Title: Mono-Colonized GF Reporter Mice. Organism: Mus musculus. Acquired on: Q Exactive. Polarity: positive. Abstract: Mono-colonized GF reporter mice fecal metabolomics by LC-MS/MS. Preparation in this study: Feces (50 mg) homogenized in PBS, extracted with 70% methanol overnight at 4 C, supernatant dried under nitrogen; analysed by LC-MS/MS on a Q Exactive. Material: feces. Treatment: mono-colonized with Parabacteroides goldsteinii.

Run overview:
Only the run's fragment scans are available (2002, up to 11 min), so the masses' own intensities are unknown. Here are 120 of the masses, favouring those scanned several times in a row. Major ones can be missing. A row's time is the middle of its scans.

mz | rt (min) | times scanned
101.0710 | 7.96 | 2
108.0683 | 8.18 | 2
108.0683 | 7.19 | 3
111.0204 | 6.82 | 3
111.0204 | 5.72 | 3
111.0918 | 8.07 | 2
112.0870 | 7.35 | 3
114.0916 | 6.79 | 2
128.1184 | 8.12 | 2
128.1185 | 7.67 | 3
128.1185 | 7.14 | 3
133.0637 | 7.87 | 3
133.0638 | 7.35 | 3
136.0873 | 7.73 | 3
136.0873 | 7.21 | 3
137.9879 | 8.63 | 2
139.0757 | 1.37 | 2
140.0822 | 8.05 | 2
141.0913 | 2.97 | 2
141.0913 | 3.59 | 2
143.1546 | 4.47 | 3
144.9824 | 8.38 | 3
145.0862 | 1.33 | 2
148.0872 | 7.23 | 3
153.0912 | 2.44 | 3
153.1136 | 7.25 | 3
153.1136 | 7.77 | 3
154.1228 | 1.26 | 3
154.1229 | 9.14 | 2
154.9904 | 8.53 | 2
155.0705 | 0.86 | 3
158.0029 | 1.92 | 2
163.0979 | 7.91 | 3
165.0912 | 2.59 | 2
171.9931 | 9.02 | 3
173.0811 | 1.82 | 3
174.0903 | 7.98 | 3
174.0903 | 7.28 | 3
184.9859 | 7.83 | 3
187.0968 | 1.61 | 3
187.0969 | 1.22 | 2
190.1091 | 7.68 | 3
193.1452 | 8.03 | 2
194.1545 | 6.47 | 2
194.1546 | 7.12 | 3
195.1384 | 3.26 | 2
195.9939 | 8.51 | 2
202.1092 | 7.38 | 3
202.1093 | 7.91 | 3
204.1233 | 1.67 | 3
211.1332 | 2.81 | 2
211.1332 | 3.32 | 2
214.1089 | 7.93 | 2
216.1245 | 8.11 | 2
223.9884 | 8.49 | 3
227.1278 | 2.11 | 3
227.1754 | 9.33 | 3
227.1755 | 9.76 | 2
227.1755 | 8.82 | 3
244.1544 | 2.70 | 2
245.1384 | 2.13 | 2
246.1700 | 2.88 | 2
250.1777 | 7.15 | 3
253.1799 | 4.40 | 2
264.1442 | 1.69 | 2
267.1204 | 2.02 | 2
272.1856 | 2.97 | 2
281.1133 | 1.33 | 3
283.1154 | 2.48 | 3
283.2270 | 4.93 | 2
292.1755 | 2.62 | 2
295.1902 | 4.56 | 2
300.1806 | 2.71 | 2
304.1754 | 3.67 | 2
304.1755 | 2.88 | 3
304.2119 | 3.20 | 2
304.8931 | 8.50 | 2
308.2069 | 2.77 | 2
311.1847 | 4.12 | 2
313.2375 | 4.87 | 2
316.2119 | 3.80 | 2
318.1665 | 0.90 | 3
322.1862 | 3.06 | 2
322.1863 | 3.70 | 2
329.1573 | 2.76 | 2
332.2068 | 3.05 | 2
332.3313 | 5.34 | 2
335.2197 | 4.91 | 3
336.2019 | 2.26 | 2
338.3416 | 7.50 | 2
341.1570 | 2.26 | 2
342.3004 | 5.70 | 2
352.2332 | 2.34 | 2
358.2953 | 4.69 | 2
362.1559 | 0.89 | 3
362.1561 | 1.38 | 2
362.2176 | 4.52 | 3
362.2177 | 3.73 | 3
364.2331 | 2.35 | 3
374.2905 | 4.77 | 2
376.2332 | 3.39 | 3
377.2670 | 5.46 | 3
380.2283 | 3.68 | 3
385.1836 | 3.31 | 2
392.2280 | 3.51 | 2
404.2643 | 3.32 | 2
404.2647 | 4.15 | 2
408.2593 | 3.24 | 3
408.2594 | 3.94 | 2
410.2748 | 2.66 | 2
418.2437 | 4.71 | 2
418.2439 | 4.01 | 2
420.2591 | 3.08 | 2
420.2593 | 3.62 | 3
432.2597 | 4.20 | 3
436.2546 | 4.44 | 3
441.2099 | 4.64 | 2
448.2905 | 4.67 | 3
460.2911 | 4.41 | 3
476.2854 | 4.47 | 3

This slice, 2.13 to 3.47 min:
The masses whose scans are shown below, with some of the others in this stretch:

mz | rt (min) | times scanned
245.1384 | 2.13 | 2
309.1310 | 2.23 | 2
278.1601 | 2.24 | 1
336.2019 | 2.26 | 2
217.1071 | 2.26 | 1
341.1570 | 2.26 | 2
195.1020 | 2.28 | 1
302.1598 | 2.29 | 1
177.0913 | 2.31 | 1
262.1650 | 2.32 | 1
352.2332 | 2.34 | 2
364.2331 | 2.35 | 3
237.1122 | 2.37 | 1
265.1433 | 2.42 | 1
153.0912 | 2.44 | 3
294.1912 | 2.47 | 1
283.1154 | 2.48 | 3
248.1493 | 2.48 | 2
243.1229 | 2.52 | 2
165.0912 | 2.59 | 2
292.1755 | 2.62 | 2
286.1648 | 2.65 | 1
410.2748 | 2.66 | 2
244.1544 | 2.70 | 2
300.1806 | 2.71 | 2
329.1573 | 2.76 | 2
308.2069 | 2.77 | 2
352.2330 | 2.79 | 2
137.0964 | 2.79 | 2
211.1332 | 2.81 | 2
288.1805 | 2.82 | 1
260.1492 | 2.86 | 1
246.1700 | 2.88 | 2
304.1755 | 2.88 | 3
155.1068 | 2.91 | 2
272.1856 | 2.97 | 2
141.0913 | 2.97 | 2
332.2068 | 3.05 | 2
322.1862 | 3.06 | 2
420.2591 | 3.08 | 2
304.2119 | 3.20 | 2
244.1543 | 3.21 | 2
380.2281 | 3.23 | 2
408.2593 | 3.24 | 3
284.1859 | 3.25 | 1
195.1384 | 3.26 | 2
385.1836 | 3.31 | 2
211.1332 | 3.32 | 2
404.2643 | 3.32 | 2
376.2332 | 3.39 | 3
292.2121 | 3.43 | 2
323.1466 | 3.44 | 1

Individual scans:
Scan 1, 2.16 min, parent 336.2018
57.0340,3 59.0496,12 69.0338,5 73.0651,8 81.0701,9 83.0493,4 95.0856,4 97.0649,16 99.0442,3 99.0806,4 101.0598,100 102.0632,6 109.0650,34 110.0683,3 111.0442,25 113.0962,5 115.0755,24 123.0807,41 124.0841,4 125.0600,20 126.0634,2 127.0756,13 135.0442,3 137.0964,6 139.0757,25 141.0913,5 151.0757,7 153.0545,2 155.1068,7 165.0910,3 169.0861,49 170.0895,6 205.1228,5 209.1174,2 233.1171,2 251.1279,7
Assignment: Ion C15H30NO7+, likely [M+NH4]+ of C15H26O7; structure open.
Peak formulas, by exact mass: m/z 59.0496 C3H7O+; m/z 69.0338 C4H5O+; m/z 73.0651 C4H9O+; m/z 81.0701 C6H9+; m/z 95.0856 C7H11+; m/z 97.0649 C6H9O+; m/z 99.0806 C6H11O+; m/z 101.0598 C5H9O2+; m/z 109.0650 C7H9O+; m/z 111.0442 C6H7O2+; m/z 113.0962 C7H13O+; m/z 115.0755 C6H11O2+; m/z 125.0600 C7H9O2+; m/z 127.0756 C7H11O2+; m/z 139.0757 C8H11O2+; m/z 141.0913 C8H13O2+ loss of C7H17NO5; m/z 151.0757 C9H11O2+; m/z 155.1068 C9H15O2+ loss of C6H15NO5; m/z 169.0861 C9H13O3+; m/z 205.1228 C13H17O2+; m/z 251.1279 C14H19O4+

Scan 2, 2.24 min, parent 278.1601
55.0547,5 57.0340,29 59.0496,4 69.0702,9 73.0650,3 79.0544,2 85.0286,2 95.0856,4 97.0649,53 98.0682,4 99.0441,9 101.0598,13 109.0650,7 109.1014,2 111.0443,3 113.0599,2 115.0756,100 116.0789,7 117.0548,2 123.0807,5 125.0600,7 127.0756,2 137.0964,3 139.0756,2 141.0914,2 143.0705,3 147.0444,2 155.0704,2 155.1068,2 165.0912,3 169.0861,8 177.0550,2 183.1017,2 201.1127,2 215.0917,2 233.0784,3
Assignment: Ion C12H24NO6+, likely [M+NH4]+ of C12H20O6; structure open.
Peak formulas, by exact mass: m/z 55.0547 C4H7+; m/z 57.0340 C3H5O+; m/z 59.0496 C3H7O+; m/z 69.0702 C5H9+; m/z 97.0649 C6H9O+ loss of C6H15NO5; m/z 99.0441 C5H7O2+ loss of C7H17NO4; m/z 101.0598 C5H9O2+ loss of C7H15NO4; m/z 109.0650 C7H9O+; m/z 115.0756 C6H11O2+ loss of C6H13NO4; m/z 125.0600 C7H9O2+; m/z 169.0861 C9H13O3+

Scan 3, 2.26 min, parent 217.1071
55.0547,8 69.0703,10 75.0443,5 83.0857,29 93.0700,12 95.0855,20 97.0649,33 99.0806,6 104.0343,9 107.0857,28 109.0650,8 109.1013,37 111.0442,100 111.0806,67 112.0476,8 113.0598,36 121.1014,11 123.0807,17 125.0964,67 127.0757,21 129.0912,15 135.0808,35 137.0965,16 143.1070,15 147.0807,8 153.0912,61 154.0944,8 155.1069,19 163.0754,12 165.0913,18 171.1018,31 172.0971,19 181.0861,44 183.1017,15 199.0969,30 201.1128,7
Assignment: The ion is C10H17O5+.
Peak formulas, by exact mass: m/z 55.0547 C4H7+ loss of C6H10O5; m/z 69.0703 C5H9+ loss of C5H8O5; m/z 75.0443 C3H7O2+ loss of C7H10O3; m/z 83.0857 C6H11+ loss of C4H6O5; m/z 93.0700 C7H9+ loss of C3H8O5; m/z 95.0855 C7H11+ loss of C3H6O5; m/z 97.0649 C6H9O+ loss of C4H8O4; m/z 99.0806 C6H11O+ loss of C4H6O4; m/z 107.0857 C8H11+ loss of C2H6O5; m/z 109.0650 C7H9O+ loss of C3H8O4; m/z 109.1013 C8H13+ loss of C2H4O5; m/z 111.0442 C6H7O2+ loss of C4H10O3; m/z 111.0806 C7H11O+ loss of C3H6O4; m/z 113.0598 C6H9O2+ loss of C4H8O3; m/z 125.0964 C8H13O+ loss of C2H4O4; m/z 127.0757 C7H11O2+ loss of C3H6O3; m/z 129.0912 C7H13O2+ loss of C3H4O3; m/z 135.0808 C9H11O+; m/z 143.1070 C8H15O2+ loss of C2H2O3; m/z 153.0912 C9H13O2+ loss of CH2O2 + H2O; m/z 155.1069 C9H15O2+ loss of CH2O3; m/z 163.0754 C10H11O2+ loss of 3 H2O; m/z 171.1018 C9H15O3+ loss of CH2O2; m/z 181.0861 C10H13O3+ loss of 2 H2O; m/z 199.0969 C10H15O4+ loss of H2O

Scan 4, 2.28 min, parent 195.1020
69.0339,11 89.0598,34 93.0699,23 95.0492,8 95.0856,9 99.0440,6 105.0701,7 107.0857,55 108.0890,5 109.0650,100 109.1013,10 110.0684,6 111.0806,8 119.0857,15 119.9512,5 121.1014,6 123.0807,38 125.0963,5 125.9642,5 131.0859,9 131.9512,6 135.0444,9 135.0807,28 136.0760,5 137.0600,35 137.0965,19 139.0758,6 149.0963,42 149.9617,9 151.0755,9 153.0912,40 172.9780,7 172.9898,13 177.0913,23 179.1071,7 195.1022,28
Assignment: The ion is C11H15O3+.
Peak formulas, by exact mass: m/z 69.0339 C4H5O+ loss of C7H10O2; m/z 93.0699 C7H9+ loss of C4H6O3; m/z 95.0492 C6H7O+ loss of C5H8O2; m/z 95.0856 C7H11+ loss of C4H4O3; m/z 99.0440 C5H7O2+ loss of C6H8O; m/z 105.0701 C8H9+ loss of C3H6O3; m/z 107.0857 C8H11+ loss of C3H4O3; m/z 109.0650 C7H9O+ loss of C4H6O2; m/z 109.1013 C8H13+ loss of C3H2O3; m/z 111.0806 C7H11O+ loss of C4H4O2; m/z 119.0857 C9H11+ loss of C2H4O3; m/z 125.0963 C8H13O+ loss of C3H2O2; m/z 131.0859 C10H11+ loss of CH2O2 + H2O; m/z 135.0444 C8H7O2+ loss of C3H8O; m/z 135.0807 C9H11O+ loss of C2H4O2; m/z 137.0600 C8H9O2+ loss of C3H6O; m/z 139.0758 C8H11O2+ loss of C3H4O; m/z 149.0963 C10H13O+ loss of CH2O2; m/z 151.0755 C9H11O2+ loss of C2H4O; m/z 153.0912 C9H13O2+ loss of C2H2O; m/z 177.0913 C11H13O2+ loss of H2O; m/z 195.1022 C11H15O3+ (precursor)

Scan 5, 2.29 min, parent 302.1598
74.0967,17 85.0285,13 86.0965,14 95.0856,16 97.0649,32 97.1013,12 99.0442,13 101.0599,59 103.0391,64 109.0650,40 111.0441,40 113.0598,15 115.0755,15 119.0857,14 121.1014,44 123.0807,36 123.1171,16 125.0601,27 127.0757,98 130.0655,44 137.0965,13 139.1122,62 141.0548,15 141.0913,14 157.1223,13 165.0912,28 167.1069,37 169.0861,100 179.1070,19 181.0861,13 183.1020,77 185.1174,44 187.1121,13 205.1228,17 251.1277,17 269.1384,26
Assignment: Best ion formula, uncertain: C14H24NO6+.
Peak formulas, by exact mass: m/z 85.0285 C4H5O2+; m/z 95.0856 C7H11+; m/z 97.0649 C6H9O+; m/z 97.1013 C7H13+; m/z 99.0442 C5H7O2+; m/z 101.0599 C5H9O2+; m/z 103.0391 C4H7O3+ loss of C10H17NO3; m/z 109.0650 C7H9O+ loss of C7H15NO5; m/z 111.0441 C6H7O2+ loss of C8H17NO4; m/z 113.0598 C6H9O2+ loss of C8H15NO4; m/z 115.0755 C6H11O2+ loss of C8H13NO4; m/z 119.0857 C9H11+ loss of C5H13NO6; m/z 123.1171 C9H15+ loss of C5H9NO6; m/z 125.0601 C7H9O2+ loss of C7H15NO4; m/z 127.0757 C7H11O2+ loss of C7H13NO4; m/z 139.1122 C9H15O+ loss of C5H9NO5; m/z 141.0548 C7H9O3+ loss of C7H15NO3; m/z 141.0913 C8H13O2+ loss of C6H11NO4; m/z 157.1223 C9H17O2+ loss of C5H7NO4; m/z 165.0912 C10H13O2+ loss of C4H11NO4; m/z 167.1069 C10H15O2+ loss of C4H9NO4; m/z 169.0861 C9H13O3+ loss of C5H11NO3; m/z 179.1070 C11H15O2+ loss of C3H9NO4; m/z 181.0861 C10H13O3+ loss of C4H11NO3; m/z 183.1020 C10H15O3+ loss of C4H9NO3; m/z 185.1174 C10H17O3+ loss of C4H7NO3; m/z 187.1121 C13H15O+; m/z 205.1228 C13H17O2+

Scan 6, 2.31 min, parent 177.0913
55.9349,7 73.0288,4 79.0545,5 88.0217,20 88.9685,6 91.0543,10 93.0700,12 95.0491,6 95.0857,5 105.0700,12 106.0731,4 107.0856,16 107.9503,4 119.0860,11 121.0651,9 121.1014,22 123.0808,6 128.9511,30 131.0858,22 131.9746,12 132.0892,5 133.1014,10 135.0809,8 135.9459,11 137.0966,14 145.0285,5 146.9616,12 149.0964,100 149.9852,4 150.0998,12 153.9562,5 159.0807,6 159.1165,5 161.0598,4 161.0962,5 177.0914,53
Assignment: The ion is C11H13O2+.
Peak formulas, by exact mass: m/z 79.0545 C6H7+ loss of C5H6O2; m/z 91.0543 C7H7+ loss of C4H6O2; m/z 93.0700 C7H9+ loss of C4H4O2; m/z 95.0491 C6H7O+ loss of C5H6O; m/z 95.0857 C7H11+ loss of C4H2O2; m/z 105.0700 C8H9+ loss of C3H4O2; m/z 107.0856 C8H11+ loss of C3H2O2; m/z 119.0860 C9H11+ loss of C2H2O2; m/z 121.0651 C8H9O+ loss of C3H4O; m/z 131.0858 C10H11+ loss of CH2O2; m/z 133.1014 C10H13+ loss of CO2; m/z 135.0809 C9H11O+ loss of C2H2O; m/z 149.0964 C10H13O+ loss of CO; m/z 159.0807 C11H11O+ loss of H2O; m/z 177.0914 C11H13O2+ (precursor)

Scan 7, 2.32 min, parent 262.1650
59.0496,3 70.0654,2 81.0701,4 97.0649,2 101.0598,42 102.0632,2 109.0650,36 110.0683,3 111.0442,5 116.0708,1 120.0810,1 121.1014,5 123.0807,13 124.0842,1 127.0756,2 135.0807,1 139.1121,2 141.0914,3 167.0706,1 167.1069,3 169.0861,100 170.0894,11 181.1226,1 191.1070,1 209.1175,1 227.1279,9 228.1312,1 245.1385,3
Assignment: Ion C12H24NO5+, likely [M+NH4]+ of C12H20O5; structure open.
Peak formulas, by exact mass: m/z 101.0598 C5H9O2+ loss of C7H15NO3; m/z 109.0650 C7H9O+; m/z 111.0442 C6H7O2+; m/z 169.0861 C9H13O3+; m/z 227.1279 C12H19O4+ loss of H2O + NH3

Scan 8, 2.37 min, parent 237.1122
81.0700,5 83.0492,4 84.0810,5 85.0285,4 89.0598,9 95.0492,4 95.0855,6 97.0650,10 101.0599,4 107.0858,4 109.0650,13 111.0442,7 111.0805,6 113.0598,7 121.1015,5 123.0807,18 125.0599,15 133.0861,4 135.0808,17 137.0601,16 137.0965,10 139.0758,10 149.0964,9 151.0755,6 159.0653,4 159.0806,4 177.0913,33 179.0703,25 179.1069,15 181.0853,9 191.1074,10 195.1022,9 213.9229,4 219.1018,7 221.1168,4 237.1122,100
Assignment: Level 4: C13H17O4+.
Peak formulas, by exact mass: m/z 81.0700 C6H9+ loss of C7H8O4; m/z 83.0492 C5H7O+ loss of C8H10O3; m/z 85.0285 C4H5O2+ loss of C9H12O2; m/z 89.0598 C4H9O2+ loss of C9H8O2; m/z 95.0492 C6H7O+ loss of C7H10O3; m/z 95.0855 C7H11+ loss of C6H6O4; m/z 97.0650 C6H9O+ loss of C7H8O3; m/z 101.0599 C5H9O2+ loss of C8H8O2; m/z 107.0858 C8H11+ loss of C5H6O4; m/z 109.0650 C7H9O+ loss of C6H8O3; m/z 111.0442 C6H7O2+ loss of C7H10O2; m/z 111.0805 C7H11O+ loss of C6H6O3; m/z 113.0598 C6H9O2+ loss of C7H8O2; m/z 125.0599 C7H9O2+ loss of C6H8O2; m/z 133.0861 C6H13O3+ loss of C7H4O; m/z 135.0808 C9H11O+ loss of C4H6O3; m/z 137.0601 C8H9O2+ loss of C5H8O2; m/z 139.0758 C8H11O2+ loss of C5H6O2; m/z 149.0964 C10H13O+ loss of C3H4O3; m/z 151.0755 C9H11O2+ loss of C4H6O2; m/z 159.0653 C7H11O4+ loss of C6H6; m/z 159.0806 C11H11O+ loss of C2H6O3; m/z 177.0913 C11H13O2+ loss of C2H4O2; m/z 179.0703 C10H11O3+ loss of C3H6O; m/z 179.1069 C11H15O2+ loss of C2H2O2; m/z 181.0853 C10H13O3+ loss of C3H4O; m/z 191.1074 C12H15O2+ loss of CH2O2; m/z 195.1022 C11H15O3+ loss of C2H2O; m/z 219.1018 C13H15O3+ loss of H2O; m/z 237.1122 C13H17O4+ (precursor)

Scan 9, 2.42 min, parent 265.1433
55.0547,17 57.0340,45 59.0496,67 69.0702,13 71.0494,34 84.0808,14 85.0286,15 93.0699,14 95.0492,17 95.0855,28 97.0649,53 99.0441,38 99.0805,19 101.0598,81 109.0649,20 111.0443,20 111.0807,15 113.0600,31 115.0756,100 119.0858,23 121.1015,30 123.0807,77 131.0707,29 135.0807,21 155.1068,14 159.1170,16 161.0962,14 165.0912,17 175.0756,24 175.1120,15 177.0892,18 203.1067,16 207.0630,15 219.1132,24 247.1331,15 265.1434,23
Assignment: Formula only (level 4): ion C15H21O4+; adduct uncertain.
Peak formulas, by exact mass: m/z 55.0547 C4H7+; m/z 57.0340 C3H5O+; m/z 59.0496 C3H7O+; m/z 69.0702 C5H9+ loss of C10H12O4; m/z 71.0494 C4H7O+ loss of C11H14O3; m/z 85.0286 C4H5O2+ loss of C11H16O2; m/z 93.0699 C7H9+ loss of C8H12O4; m/z 95.0492 C6H7O+ loss of C9H14O3; m/z 95.0855 C7H11+ loss of C8H10O4; m/z 97.0649 C6H9O+ loss of C9H12O3; m/z 99.0441 C5H7O2+ loss of C10H14O2; m/z 99.0805 C6H11O+ loss of C9H10O3; m/z 101.0598 C5H9O2+ loss of C10H12O2; m/z 109.0649 C7H9O+ loss of C8H12O3; m/z 111.0443 C6H7O2+ loss of C9H14O2; m/z 111.0807 C7H11O+ loss of C8H10O3; m/z 113.0600 C6H9O2+ loss of C9H12O2; m/z 115.0756 C6H11O2+ loss of C9H10O2; m/z 119.0858 C9H11+ loss of C6H10O4; m/z 131.0707 C6H11O3+ loss of C9H10O; m/z 135.0807 C9H11O+ loss of C6H10O3; m/z 155.1068 C9H15O2+ loss of C6H6O2; m/z 159.1170 C12H15+ loss of C3H6O4; m/z 161.0962 C11H13O+ loss of C4H8O3; m/z 165.0912 C10H13O2+ loss of C5H8O2; m/z 175.0756 C11H11O2+ loss of C4H10O2; m/z 175.1120 C12H15O+ loss of C3H6O3; m/z 203.1067 C13H15O2+ loss of C2H6O2; m/z 247.1331 C15H19O3+ loss of H2O; m/z 265.1434 C15H21O4+ (precursor)

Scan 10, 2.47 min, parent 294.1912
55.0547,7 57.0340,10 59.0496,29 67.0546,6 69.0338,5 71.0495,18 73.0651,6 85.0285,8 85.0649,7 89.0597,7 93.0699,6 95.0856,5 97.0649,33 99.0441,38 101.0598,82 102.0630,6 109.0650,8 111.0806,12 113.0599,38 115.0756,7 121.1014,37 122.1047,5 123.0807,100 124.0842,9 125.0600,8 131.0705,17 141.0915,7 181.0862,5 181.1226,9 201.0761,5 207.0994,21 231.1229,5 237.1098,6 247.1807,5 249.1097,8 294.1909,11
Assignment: Best ion formula, uncertain: C13H28NO6+.
Peak formulas, by exact mass: m/z 55.0547 C4H7+; m/z 57.0340 C3H5O+; m/z 59.0496 C3H7O+; m/z 67.0546 C5H7+; m/z 69.0338 C4H5O+; m/z 71.0495 C4H7O+; m/z 73.0651 C4H9O+; m/z 85.0285 C4H5O2+; m/z 85.0649 C5H9O+; m/z 89.0597 C4H9O2+; m/z 93.0699 C7H9+; m/z 95.0856 C7H11+; m/z 97.0649 C6H9O+; m/z 99.0441 C5H7O2+; m/z 101.0598 C5H9O2+ loss of C8H19NO4; m/z 109.0650 C7H9O+; m/z 111.0806 C7H11O+; m/z 113.0599 C6H9O2+; m/z 115.0756 C6H11O2+ loss of C7H17NO4; m/z 125.0600 C7H9O2+; m/z 131.0705 C6H11O3+ loss of C7H17NO3; m/z 141.0915 C8H13O2+; m/z 181.0862 C10H13O3+; m/z 181.1226 C11H17O2+; m/z 231.1229 C11H19O5+; m/z 294.1909 C13H28NO6+ (precursor)

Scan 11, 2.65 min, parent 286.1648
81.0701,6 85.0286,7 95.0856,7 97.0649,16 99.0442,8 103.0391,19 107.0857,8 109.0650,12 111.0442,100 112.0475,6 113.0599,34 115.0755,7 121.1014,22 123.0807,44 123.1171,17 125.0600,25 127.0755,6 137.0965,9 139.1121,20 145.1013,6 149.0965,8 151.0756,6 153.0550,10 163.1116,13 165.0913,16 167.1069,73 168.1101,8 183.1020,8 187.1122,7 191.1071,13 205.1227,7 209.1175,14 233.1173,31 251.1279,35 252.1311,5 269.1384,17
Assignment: The ion is C14H24NO5+.
Peak formulas, by exact mass: m/z 81.0701 C6H9+; m/z 85.0286 C4H5O2+; m/z 95.0856 C7H11+ loss of C7H13NO5; m/z 97.0649 C6H9O+ loss of C8H15NO4; m/z 99.0442 C5H7O2+ loss of C9H17NO3; m/z 103.0391 C4H7O3+ loss of C10H17NO2; m/z 107.0857 C8H11+ loss of C6H13NO5; m/z 109.0650 C7H9O+ loss of C7H15NO4; m/z 111.0442 C6H7O2+ loss of C8H17NO3; m/z 113.0599 C6H9O2+ loss of C8H15NO3; m/z 115.0755 C6H11O2+ loss of C8H13NO3; m/z 123.1171 C9H15+ loss of C5H9NO5; m/z 125.0600 C7H9O2+ loss of C7H15NO3; m/z 127.0755 C7H11O2+ loss of C7H13NO3; m/z 139.1121 C9H15O+ loss of C5H9NO4; m/z 145.1013 C11H13+; m/z 149.0965 C10H13O+ loss of C4H11NO4; m/z 151.0756 C9H11O2+ loss of C5H13NO3; m/z 153.0550 C8H9O3+ loss of C6H15NO2; m/z 163.1116 C11H15O+ loss of C3H9NO4; m/z 165.0913 C10H13O2+ loss of C4H11NO3; m/z 167.1069 C10H15O2+ loss of C4H9NO3; m/z 183.1020 C10H15O3+ loss of C4H9NO2; m/z 187.1122 C13H15O+; m/z 191.1071 C12H15O2+; m/z 205.1227 C13H17O2+; m/z 209.1175 C12H17O3+ loss of C2H7NO2; m/z 233.1173 C14H17O3+ loss of 2 H2O + NH3; m/z 251.1279 C14H19O4+ loss of H2O + NH3; m/z 269.1384 C14H21O5+ loss of NH3

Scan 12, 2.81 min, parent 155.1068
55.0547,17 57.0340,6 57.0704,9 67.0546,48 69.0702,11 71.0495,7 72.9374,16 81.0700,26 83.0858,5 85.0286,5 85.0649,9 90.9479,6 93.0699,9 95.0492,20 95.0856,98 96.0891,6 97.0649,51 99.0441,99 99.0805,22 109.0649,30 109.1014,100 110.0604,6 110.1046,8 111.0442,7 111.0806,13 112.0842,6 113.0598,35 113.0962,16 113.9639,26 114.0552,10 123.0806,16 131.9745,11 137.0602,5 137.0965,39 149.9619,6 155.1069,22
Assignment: The ion is C9H15O2+.
Peak formulas, by exact mass: m/z 55.0547 C4H7+ loss of C5H8O2; m/z 57.0340 C3H5O+ loss of C6H10O; m/z 57.0704 C4H9+ loss of C5H6O2; m/z 67.0546 C5H7+ loss of C4H8O2; m/z 69.0702 C5H9+ loss of C4H6O2; m/z 71.0495 C4H7O+ loss of C5H8O; m/z 81.0700 C6H9+ loss of C3H6O2; m/z 83.0858 C6H11+ loss of C3H4O2; m/z 85.0286 C4H5O2+ loss of C5H10; m/z 85.0649 C5H9O+ loss of C4H6O; m/z 93.0699 C7H9+ loss of C2H6O2; m/z 95.0492 C6H7O+ loss of C3H8O; m/z 95.0856 C7H11+ loss of C2H4O2; m/z 97.0649 C6H9O+ loss of C3H6O; m/z 99.0441 C5H7O2+ loss of C4H8; m/z 99.0805 C6H11O+ loss of C3H4O; m/z 109.0649 C7H9O+ loss of C2H6O; m/z 109.1014 C8H13+ loss of CH2O2; m/z 111.0442 C6H7O2+ loss of C3H8; m/z 111.0806 C7H11O+ loss of C2H4O; m/z 113.0598 C6H9O2+ loss of C3H6; m/z 113.0962 C7H13O+ loss of C2H2O; m/z 155.1069 C9H15O2+ (precursor)

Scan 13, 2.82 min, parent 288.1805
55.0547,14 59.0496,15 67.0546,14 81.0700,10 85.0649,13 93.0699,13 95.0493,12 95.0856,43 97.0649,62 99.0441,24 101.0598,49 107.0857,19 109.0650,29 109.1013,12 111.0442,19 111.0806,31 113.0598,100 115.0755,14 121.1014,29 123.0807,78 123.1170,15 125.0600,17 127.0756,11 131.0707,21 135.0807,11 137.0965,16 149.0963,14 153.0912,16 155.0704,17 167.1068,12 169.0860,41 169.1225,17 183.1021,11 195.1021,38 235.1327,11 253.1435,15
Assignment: Best ion formula, uncertain: C14H26NO5+.
Peak formulas, by exact mass: m/z 55.0547 C4H7+; m/z 59.0496 C3H7O+; m/z 67.0546 C5H7+; m/z 81.0700 C6H9+; m/z 85.0649 C5H9O+; m/z 93.0699 C7H9+ loss of C7H17NO5; m/z 95.0493 C6H7O+ loss of C8H19NO4; m/z 95.0856 C7H11+ loss of C7H15NO5; m/z 97.0649 C6H9O+ loss of C8H17NO4; m/z 99.0441 C5H7O2+ loss of C9H19NO3; m/z 101.0598 C5H9O2+ loss of C9H17NO3; m/z 107.0857 C8H11+ loss of C6H15NO5; m/z 109.0650 C7H9O+ loss of C7H17NO4; m/z 109.1013 C8H13+ loss of C6H13NO5; m/z 111.0442 C6H7O2+ loss of C8H19NO3; m/z 111.0806 C7H11O+ loss of C7H15NO4; m/z 113.0598 C6H9O2+ loss of C8H17NO3; m/z 115.0755 C6H11O2+ loss of C8H15NO3; m/z 123.1170 C9H15+ loss of C5H11NO5; m/z 125.0600 C7H9O2+ loss of C7H17NO3; m/z 127.0756 C7H11O2+ loss of C7H15NO3; m/z 131.0707 C6H11O3+ loss of C8H15NO2; m/z 135.0807 C9H11O+; m/z 149.0963 C10H13O+; m/z 153.0912 C9H13O2+ loss of C5H13NO3; m/z 155.0704 C8H11O3+ loss of C6H15NO2; m/z 167.1068 C10H15O2+ loss of C4H11NO3; m/z 169.0860 C9H13O3+ loss of C5H13NO2; m/z 169.1225 C10H17O2+ loss of C4H9NO3; m/z 183.1021 C10H15O3+ loss of C4H11NO2; m/z 195.1021 C11H15O3+; m/z 235.1327 C14H19O3+ loss of 2 H2O + NH3; m/z 253.1435 C14H21O4+ loss of H2O + NH3

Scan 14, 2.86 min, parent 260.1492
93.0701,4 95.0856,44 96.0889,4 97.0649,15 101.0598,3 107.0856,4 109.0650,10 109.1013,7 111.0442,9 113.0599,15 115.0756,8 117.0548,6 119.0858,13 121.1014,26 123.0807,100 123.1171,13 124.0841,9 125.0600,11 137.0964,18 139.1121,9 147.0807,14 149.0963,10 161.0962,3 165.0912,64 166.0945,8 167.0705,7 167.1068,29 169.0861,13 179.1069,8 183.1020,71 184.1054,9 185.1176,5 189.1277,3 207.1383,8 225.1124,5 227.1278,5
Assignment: Ion C12H22NO5+, likely [M+NH4]+ of C12H18O5; structure open.
Peak formulas, by exact mass: m/z 95.0856 C7H11+ loss of C5H11NO5; m/z 97.0649 C6H9O+ loss of C6H13NO4; m/z 107.0856 C8H11+ loss of C4H11NO5; m/z 109.0650 C7H9O+ loss of C5H13NO4; m/z 109.1013 C8H13+ loss of C4H9NO5; m/z 111.0442 C6H7O2+ loss of C6H15NO3; m/z 113.0599 C6H9O2+ loss of C6H13NO3; m/z 115.0756 C6H11O2+ loss of C6H11NO3; m/z 117.0548 C5H9O3+ loss of C7H13NO2; m/z 119.0858 C9H11+; m/z 123.1171 C9H15+ loss of C3H7NO5; m/z 125.0600 C7H9O2+ loss of C5H13NO3; m/z 139.1121 C9H15O+ loss of C3H7NO4; m/z 147.0807 C10H11O+; m/z 149.0963 C10H13O+; m/z 165.0912 C10H13O2+; m/z 167.0705 C9H11O3+; m/z 167.1068 C10H15O2+ loss of C2H7NO3; m/z 169.0861 C9H13O3+ loss of C3H9NO2; m/z 179.1069 C11H15O2+; m/z 183.1020 C10H15O3+ loss of C2H7NO2; m/z 185.1176 C10H17O3+ loss of C2H5NO2; m/z 225.1124 C12H17O4+ loss of H2O + NH3

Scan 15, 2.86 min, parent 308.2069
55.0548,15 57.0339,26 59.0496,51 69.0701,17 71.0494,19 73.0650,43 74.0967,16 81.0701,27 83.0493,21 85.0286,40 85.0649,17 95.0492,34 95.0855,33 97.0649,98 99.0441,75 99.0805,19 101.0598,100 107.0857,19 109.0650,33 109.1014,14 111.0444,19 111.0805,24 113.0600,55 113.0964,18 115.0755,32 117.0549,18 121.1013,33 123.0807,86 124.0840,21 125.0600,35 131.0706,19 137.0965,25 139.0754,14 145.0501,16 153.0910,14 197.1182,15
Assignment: Ion C14H30NO6+, likely [M+NH4]+ of C14H26O6; structure open.
Peak formulas, by exact mass: m/z 55.0548 C4H7+; m/z 57.0339 C3H5O+; m/z 59.0496 C3H7O+; m/z 69.0701 C5H9+; m/z 71.0494 C4H7O+; m/z 73.0650 C4H9O+; m/z 81.0701 C6H9+; m/z 83.0493 C5H7O+; m/z 85.0286 C4H5O2+; m/z 85.0649 C5H9O+; m/z 95.0492 C6H7O+; m/z 95.0855 C7H11+; m/z 97.0649 C6H9O+; m/z 99.0441 C5H7O2+; m/z 99.0805 C6H11O+; m/z 101.0598 C5H9O2+; m/z 107.0857 C8H11+; m/z 109.0650 C7H9O+; m/z 109.1014 C8H13+; m/z 111.0444 C6H7O2+; m/z 111.0805 C7H11O+; m/z 113.0600 C6H9O2+; m/z 113.0964 C7H13O+ loss of C7H17NO5; m/z 115.0755 C6H11O2+ loss of C8H19NO4; m/z 117.0549 C5H9O3+ loss of C9H21NO3; m/z 125.0600 C7H9O2+; m/z 131.0706 C6H11O3+ loss of C8H19NO3; m/z 139.0754 C8H11O2+; m/z 145.0501 C6H9O4+; m/z 153.0910 C9H13O2+; m/z 197.1182 C11H17O3+

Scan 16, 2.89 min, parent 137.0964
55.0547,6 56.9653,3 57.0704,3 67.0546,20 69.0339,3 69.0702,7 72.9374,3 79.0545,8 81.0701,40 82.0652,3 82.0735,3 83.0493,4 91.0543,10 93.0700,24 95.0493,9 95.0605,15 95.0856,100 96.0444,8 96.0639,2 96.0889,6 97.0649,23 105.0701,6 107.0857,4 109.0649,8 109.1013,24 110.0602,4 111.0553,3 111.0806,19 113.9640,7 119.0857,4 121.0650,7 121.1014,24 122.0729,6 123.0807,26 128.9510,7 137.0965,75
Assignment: The ion is C9H13O+.
Peak formulas, by exact mass: m/z 55.0547 C4H7+ loss of C5H6O; m/z 67.0546 C5H7+ loss of C4H6O; m/z 69.0702 C5H9+ loss of C4H4O; m/z 79.0545 C6H7+ loss of C3H6O; m/z 81.0701 C6H9+ loss of C3H4O; m/z 91.0543 C7H7+ loss of C2H6O; m/z 93.0700 C7H9+ loss of C2H4O; m/z 95.0493 C6H7O+ loss of C3H6; m/z 95.0856 C7H11+ loss of C2H2O; m/z 97.0649 C6H9O+ loss of C3H4; m/z 105.0701 C8H9+ loss of CH4O; m/z 107.0857 C8H11+ loss of CH2O; m/z 109.0649 C7H9O+ loss of C2H4; m/z 109.1013 C8H13+ loss of CO; m/z 111.0806 C7H11O+ loss of C2H2; m/z 119.0857 C9H11+ loss of H2O; m/z 121.0650 C8H9O+ loss of CH4

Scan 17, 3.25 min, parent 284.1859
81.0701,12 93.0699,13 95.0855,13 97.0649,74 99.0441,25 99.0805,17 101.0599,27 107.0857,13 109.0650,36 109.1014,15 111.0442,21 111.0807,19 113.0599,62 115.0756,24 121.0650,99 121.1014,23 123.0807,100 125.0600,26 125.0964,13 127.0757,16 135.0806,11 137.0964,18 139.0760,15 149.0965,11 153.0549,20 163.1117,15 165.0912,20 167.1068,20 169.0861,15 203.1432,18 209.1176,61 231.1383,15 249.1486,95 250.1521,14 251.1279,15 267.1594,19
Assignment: The ion is C15H26NO4+.
Peak formulas, by exact mass: m/z 81.0701 C6H9+; m/z 93.0699 C7H9+ loss of C8H17NO4; m/z 95.0855 C7H11+ loss of C8H15NO4; m/z 97.0649 C6H9O+ loss of C9H17NO3; m/z 99.0441 C5H7O2+ loss of C10H19NO2; m/z 99.0805 C6H11O+ loss of C9H15NO3; m/z 101.0599 C5H9O2+ loss of C10H17NO2; m/z 107.0857 C8H11+ loss of C7H15NO4; m/z 109.0650 C7H9O+ loss of C8H17NO3; m/z 109.1014 C8H13+ loss of C7H13NO4; m/z 111.0442 C6H7O2+ loss of C9H19NO2; m/z 111.0807 C7H11O+ loss of C8H15NO3; m/z 113.0599 C6H9O2+ loss of C9H17NO2; m/z 115.0756 C6H11O2+ loss of C9H15NO2; m/z 121.0650 C8H9O+ loss of C7H17NO3; m/z 125.0600 C7H9O2+ loss of C8H17NO2; m/z 125.0964 C8H13O+ loss of C7H13NO3; m/z 127.0757 C7H11O2+ loss of C8H15NO2; m/z 135.0806 C9H11O+ loss of C6H15NO3; m/z 139.0760 C8H11O2+ loss of C7H15NO2; m/z 149.0965 C10H13O+ loss of C5H13NO3; m/z 153.0549 C8H9O3+ loss of C7H17NO; m/z 163.1117 C11H15O+ loss of C4H11NO3; m/z 165.0912 C10H13O2+ loss of C5H13NO2; m/z 167.1068 C10H15O2+ loss of C5H11NO2; m/z 169.0861 C9H13O3+ loss of C6H13NO; m/z 203.1432 C14H19O+; m/z 209.1176 C12H17O3+ loss of C3H9NO; m/z 231.1383 C15H19O2+ loss of 2 H2O + NH3; m/z 249.1486 C15H21O3+ loss of H2O + NH3; m/z 267.1594 C15H23O4+ loss of NH3

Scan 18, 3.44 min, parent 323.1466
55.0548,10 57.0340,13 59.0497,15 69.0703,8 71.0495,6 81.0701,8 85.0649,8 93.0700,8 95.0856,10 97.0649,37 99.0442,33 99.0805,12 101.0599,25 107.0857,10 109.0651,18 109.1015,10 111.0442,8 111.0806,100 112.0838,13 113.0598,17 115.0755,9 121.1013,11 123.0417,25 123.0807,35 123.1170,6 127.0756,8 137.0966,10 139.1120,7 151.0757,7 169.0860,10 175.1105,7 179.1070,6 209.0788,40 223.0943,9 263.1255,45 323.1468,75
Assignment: The ion is C15H24NaO6+. Another ion of the same compound would help confirm this.
Peak formulas, by exact mass: m/z 55.0548 C4H7+; m/z 57.0340 C3H5O+; m/z 59.0497 C3H7O+; m/z 69.0703 C5H9+; m/z 71.0495 C4H7O+; m/z 81.0701 C6H9+; m/z 85.0649 C5H9O+; m/z 93.0700 C7H9+; m/z 95.0856 C7H11+; m/z 97.0649 C6H9O+; m/z 99.0442 C5H7O2+; m/z 99.0805 C6H11O+; m/z 101.0599 C5H9O2+; m/z 107.0857 C8H11+; m/z 109.0651 C7H9O+; m/z 109.1015 C8H13+; m/z 111.0442 C6H7O2+; m/z 111.0806 C7H11O+; m/z 113.0598 C6H9O2+; m/z 115.0755 C6H11O2+; m/z 123.0417 C5H8NaO2+; m/z 123.1170 C9H15+; m/z 127.0756 C7H11O2+ loss of C8H13NaO4; m/z 139.1120 C9H15O+ loss of C6H9NaO5; m/z 151.0757 C9H11O2+ loss of C6H13NaO4; m/z 169.0860 C9H13O3+ loss of C6H11NaO3; m/z 175.1105 C10H16NaO+ loss of C5H8O5; m/z 179.1070 C11H15O2+ loss of C4H9NaO4; m/z 209.0788 C9H14NaO4+ loss of C6H10O2; m/z 223.0943 C10H16NaO4+ loss of C5H8O2; m/z 263.1255 C13H20NaO4+ loss of C2H4O2; m/z 323.1468 C15H24NaO6+ (precursor)

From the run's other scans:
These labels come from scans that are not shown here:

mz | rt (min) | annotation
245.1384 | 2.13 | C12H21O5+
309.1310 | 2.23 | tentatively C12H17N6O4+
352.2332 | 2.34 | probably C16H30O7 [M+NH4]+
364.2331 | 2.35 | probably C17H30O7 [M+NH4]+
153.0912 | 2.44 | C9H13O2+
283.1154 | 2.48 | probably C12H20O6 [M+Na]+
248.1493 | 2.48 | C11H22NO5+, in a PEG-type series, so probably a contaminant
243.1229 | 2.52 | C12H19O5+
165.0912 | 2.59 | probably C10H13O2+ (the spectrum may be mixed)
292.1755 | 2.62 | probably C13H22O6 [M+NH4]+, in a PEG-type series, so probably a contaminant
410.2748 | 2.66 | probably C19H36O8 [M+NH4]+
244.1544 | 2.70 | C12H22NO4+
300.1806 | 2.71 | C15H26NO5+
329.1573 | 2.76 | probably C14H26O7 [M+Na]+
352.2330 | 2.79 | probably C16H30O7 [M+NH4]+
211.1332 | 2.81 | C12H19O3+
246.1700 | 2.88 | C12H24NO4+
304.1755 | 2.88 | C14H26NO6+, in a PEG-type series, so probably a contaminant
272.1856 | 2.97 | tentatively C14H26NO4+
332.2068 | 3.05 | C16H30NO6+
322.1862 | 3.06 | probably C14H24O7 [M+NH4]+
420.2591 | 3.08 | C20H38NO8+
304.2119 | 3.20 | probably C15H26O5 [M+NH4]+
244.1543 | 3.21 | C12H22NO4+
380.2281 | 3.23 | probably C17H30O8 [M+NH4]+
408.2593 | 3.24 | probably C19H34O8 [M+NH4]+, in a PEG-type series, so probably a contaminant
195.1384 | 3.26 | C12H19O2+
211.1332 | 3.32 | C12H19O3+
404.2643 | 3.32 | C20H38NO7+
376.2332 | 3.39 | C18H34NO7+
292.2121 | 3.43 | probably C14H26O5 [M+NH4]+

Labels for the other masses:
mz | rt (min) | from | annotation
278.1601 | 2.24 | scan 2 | probably C12H20O6 [M+NH4]+
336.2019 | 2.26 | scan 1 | probably C15H26O7 [M+NH4]+, in a PEG-type series, so probably a contaminant
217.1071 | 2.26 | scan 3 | C10H17O5+
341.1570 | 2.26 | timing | probably [M+Na]+ of the molecule that gives 336.2019 (C15H26O7), in a PEG-type series, so probably a contaminant
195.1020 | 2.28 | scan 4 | C11H15O3+
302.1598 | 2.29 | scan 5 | tentatively C14H24NO6+
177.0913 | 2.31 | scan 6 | C11H13O2+
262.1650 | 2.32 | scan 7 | probably C12H20O5 [M+NH4]+, in a PEG-type series, so probably a contaminant
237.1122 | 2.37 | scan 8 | C13H17O4+
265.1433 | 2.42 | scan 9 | C15H21O4+
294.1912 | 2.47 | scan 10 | tentatively C13H28NO6+
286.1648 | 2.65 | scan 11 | C14H24NO5+
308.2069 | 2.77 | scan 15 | probably C14H26O6 [M+NH4]+
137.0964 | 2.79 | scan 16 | C9H13O+
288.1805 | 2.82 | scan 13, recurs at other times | tentatively C14H26NO5+ (perhaps background, or a peak's tail)
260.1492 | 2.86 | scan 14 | probably C12H18O5 [M+NH4]+, in a PEG-type series, so probably a contaminant
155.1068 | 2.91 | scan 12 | C9H15O2+
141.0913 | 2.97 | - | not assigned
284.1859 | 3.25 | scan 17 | C15H26NO4+
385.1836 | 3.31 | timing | probably [M+Na]+ of the molecule that gives 380.2281 (C17H30O8)
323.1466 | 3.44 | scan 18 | probably C15H24NaO6+

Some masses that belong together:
- At 2.26 min, 2 masses probably come from one molecule, C15H26O7, in a PEG-type series, so probably a contaminant: 336.2019 [M+NH4]+ and 341.1570 [M+Na]+.
- At 3.23 min, 2 masses probably come from one molecule, C17H30O8: 380.2281 [M+NH4]+ and 385.1836 [M+Na]+.